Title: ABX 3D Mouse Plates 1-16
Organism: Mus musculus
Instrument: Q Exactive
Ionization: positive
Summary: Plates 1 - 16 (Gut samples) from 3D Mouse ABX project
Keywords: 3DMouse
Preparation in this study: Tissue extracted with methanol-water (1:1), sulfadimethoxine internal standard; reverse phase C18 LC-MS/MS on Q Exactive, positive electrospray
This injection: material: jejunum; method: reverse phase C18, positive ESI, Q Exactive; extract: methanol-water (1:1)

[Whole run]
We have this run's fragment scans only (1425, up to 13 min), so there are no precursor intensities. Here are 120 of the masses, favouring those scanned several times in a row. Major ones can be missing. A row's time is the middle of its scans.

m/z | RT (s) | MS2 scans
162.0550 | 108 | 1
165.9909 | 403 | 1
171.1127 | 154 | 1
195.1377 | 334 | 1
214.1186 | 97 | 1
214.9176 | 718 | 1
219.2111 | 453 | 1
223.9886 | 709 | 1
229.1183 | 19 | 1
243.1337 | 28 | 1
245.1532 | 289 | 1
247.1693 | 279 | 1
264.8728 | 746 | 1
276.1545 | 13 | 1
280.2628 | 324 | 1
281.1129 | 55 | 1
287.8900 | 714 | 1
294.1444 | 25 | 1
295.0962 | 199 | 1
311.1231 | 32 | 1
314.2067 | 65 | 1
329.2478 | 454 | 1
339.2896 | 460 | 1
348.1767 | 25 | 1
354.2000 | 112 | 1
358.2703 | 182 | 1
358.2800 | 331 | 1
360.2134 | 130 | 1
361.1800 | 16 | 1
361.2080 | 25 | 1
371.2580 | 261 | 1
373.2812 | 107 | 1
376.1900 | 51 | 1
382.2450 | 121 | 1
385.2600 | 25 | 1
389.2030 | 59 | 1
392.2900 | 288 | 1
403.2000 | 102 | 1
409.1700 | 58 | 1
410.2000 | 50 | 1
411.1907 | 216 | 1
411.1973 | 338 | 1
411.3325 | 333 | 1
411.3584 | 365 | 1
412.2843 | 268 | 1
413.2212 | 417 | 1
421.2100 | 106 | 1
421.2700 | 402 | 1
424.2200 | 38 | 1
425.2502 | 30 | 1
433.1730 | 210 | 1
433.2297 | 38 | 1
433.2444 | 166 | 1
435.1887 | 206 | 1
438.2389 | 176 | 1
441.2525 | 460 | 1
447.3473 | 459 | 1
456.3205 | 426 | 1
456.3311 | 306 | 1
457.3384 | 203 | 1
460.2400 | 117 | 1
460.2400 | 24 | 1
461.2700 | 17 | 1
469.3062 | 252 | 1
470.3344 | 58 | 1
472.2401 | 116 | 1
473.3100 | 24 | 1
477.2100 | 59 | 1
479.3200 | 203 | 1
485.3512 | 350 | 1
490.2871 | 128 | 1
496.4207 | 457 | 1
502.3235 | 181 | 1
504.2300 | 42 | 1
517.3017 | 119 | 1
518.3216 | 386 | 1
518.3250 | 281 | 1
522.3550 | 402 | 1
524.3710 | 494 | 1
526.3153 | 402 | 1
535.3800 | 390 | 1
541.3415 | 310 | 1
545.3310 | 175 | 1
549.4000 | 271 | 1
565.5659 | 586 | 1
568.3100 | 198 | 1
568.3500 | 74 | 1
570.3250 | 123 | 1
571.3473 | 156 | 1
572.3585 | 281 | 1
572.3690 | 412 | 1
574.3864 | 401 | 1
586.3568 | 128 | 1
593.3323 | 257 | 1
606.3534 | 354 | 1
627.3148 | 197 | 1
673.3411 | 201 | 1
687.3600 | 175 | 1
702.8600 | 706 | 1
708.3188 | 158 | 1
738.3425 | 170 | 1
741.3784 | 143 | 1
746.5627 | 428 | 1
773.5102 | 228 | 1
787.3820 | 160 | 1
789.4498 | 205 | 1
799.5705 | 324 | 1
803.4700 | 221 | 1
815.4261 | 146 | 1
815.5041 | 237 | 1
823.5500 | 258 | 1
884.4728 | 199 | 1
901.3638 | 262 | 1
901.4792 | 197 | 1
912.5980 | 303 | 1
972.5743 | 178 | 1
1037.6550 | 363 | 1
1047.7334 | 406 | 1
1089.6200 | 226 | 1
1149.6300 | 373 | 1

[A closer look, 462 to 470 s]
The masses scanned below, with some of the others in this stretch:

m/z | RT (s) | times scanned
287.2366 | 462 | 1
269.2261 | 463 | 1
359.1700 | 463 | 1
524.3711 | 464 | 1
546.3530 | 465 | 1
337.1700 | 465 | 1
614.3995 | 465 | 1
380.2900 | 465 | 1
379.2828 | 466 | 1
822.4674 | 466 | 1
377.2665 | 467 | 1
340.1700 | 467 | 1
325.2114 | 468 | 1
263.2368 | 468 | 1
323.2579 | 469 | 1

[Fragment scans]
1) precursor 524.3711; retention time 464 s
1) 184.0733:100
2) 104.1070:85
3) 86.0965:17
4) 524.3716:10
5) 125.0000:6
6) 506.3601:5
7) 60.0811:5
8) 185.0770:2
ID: LPC 18:0, C26H54NO7P, [M+H]+; lysophosphatidylcholine by its class-specific fragments.
Assigned peaks:
  60.0811 C3H10N+
  86.0965 C5H12N+
  104.1070 C5H14NO+
  125.0000 C2H6O4P+
  184.0733 C5H15NO4P+
  506.3601 C26H53NO6P+
  524.3716 C26H55NO7P+ (precursor)

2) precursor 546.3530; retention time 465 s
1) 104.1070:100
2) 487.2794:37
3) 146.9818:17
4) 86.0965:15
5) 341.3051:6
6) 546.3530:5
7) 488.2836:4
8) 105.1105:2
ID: Elutes with scan 1, and the two masses fit one molecule, C26H54NO7P, as [M+H]+ there and [M+Na]+ here. That would make the ion C26H54NNaO7P+.
Assigned peaks:
  86.0965 C5H12N+
  104.1070 C5H14NO+
  146.9818 C2H5NaO4P+
  341.3051 C21H41O3+
  487.2794 C23H45NaO7P+
  546.3530 C26H54NNaO7P+ (precursor)

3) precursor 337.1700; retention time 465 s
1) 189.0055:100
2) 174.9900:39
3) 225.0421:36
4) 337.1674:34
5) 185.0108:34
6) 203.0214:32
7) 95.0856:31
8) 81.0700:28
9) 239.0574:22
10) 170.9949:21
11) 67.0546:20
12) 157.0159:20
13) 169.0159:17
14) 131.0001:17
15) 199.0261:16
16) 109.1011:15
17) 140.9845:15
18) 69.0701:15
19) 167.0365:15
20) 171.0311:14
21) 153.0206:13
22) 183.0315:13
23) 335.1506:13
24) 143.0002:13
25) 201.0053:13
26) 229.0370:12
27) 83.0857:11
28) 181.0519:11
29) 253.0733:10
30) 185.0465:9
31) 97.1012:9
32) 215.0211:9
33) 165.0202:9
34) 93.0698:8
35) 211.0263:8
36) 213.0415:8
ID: By mass alone: 109.1011 C8H13+, 97.1012 C7H13+, 95.0856 C7H11+, 93.0698 C7H9+, 83.0857 C6H11+, 81.0700 C6H9+, 69.0701 C5H9+, 67.0546 C5H7+.

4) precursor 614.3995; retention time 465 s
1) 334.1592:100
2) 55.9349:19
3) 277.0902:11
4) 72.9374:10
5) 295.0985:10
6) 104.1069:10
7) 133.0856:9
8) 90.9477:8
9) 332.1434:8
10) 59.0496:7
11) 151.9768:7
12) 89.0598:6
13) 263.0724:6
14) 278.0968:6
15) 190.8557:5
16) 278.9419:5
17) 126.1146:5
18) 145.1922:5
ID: By mass alone: 104.1069 C5H14NO+, 89.0598 C4H9O2+, 59.0496 C3H7O+.

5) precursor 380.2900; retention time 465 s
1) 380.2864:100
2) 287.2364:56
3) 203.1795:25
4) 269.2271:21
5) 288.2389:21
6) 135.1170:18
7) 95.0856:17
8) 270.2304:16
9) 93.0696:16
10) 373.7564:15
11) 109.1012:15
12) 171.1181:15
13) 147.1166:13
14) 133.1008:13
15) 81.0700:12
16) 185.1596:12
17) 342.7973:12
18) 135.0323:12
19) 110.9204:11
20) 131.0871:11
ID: By mass alone: 147.1166 C11H15+, 135.1170 C10H15+, 133.1008 C10H13+, 109.1012 C8H13+, 95.0856 C7H11+, 93.0696 C7H9+, 81.0700 C6H9+.

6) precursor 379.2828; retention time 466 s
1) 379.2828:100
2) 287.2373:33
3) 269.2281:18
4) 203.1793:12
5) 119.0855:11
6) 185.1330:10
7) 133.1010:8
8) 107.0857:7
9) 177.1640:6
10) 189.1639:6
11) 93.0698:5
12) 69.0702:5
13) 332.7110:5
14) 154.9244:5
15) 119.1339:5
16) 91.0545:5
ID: Best ion formula, uncertain: C23H39O4+. A better scan would help confirm this. (p = 0.77).
Assigned peaks:
  69.0702 C5H9+
  91.0545 C7H7+
  93.0698 C7H9+
  107.0857 C8H11+
  119.0855 C9H11+
  133.1010 C10H13+
  177.1640 C13H21+
  185.1330 C14H17+
  189.1639 C14H21+
  203.1793 C15H23+
  287.2373 C20H31O+
  379.2828 C23H39O4+ (precursor)

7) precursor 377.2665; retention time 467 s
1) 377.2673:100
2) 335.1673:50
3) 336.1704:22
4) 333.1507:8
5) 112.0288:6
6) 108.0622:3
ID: Ion formula C21H38NaO4+; adduct and structure open. This ion alone may not settle the call.

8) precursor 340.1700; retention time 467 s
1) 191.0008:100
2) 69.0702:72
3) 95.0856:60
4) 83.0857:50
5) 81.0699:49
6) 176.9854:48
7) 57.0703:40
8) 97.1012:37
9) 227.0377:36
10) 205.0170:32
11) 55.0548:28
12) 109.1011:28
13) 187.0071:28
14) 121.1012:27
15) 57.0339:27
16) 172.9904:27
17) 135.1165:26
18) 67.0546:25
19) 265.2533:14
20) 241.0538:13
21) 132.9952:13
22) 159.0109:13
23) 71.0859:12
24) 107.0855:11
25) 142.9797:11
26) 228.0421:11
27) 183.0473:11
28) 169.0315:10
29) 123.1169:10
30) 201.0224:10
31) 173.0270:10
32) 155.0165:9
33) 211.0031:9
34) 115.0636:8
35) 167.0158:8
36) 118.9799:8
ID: By mass alone: 135.1165 C10H15+, 123.1169 C9H15+, 121.1012 C9H13+, 109.1011 C8H13+, 107.0855 C8H11+, 97.1012 C7H13+, 95.0856 C7H11+, 83.0857 C6H11+, 81.0699 C6H9+, 71.0859 C5H11+, 69.0702 C5H9+, 67.0546 C5H7+, 57.0703 C4H9+, 57.0339 C3H5O+, 55.0548 C4H7+.

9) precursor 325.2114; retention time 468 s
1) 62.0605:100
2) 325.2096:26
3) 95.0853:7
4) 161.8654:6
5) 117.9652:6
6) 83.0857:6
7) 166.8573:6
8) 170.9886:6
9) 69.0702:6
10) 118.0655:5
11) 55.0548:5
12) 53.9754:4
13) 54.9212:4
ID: Tentative formulas, best first: C17H29N2O4+, score 0.54. Assuming C17H29N2O4+: assigned ions: 118.0655 C8H8N+, 95.0853 C7H11+, 83.0857 C6H11+, 69.0702 C5H9+, 62.0605 C2H8NO+, 55.0548 C4H7+.

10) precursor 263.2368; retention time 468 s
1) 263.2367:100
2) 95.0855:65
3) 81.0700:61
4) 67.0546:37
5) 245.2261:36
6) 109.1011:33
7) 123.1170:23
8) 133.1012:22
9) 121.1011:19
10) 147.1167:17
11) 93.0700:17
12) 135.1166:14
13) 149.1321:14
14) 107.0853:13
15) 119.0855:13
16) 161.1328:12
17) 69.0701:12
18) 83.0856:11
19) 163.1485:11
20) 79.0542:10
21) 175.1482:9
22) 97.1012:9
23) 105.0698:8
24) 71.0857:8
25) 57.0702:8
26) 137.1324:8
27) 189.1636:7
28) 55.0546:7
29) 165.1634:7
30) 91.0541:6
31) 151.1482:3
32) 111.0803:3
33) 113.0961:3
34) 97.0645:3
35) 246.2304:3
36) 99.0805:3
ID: Ion formula C18H31O+; adduct and structure open. (p = 1.00). Likely class: Fatty Acyls.
Assigned peaks:
  55.0546 C4H7+
  57.0702 C4H9+
  67.0546 C5H7+
  69.0701 C5H9+
  71.0857 C5H11+
  79.0542 C6H7+
  81.0700 C6H9+
  83.0856 C6H11+
  91.0541 C7H7+
  93.0700 C7H9+
  95.0855 C7H11+
  97.0645 C6H9O+
  97.1012 C7H13+
  99.0805 C6H11O+
  105.0698 C8H9+
  107.0853 C8H11+
  109.1011 C8H13+
  111.0803 C7H11O+
  113.0961 C7H13O+
  119.0855 C9H11+
  121.1011 C9H13+
  123.1170 C9H15+
  133.1012 C10H13+
  135.1166 C10H15+
  137.1324 C10H17+
  147.1167 C11H15+
  149.1321 C11H17+
  151.1482 C11H19+
  161.1328 C12H17+
  163.1485 C12H19+
  165.1634 C12H21+
  175.1482 C13H19+
  189.1636 C14H21+
  245.2261 C18H29+
  263.2367 C18H31O+ (precursor)

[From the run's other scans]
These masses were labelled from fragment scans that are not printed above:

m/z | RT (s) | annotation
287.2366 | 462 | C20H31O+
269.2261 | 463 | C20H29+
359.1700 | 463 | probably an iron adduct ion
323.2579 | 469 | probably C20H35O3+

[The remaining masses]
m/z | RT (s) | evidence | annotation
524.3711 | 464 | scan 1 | LPC 18:0, C26H54NO7P [M+H]+
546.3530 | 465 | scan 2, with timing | probably [M+Na]+ of the molecule that gives 524.3711 (LPC 18:0)
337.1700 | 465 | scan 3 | unknown
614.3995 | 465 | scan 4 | unknown
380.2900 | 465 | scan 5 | unknown
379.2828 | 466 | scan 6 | tentatively C23H39O4+
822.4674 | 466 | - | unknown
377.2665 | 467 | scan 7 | probably C21H38NaO4+
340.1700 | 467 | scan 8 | unknown
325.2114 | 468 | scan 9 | unknown
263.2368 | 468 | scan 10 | C18H31O+

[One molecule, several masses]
- At 464 s, 2 masses probably come from one molecule, LPC 18:0 (C26H54NO7P): 524.3711 [M+H]+ and 546.3530 [M+Na]+.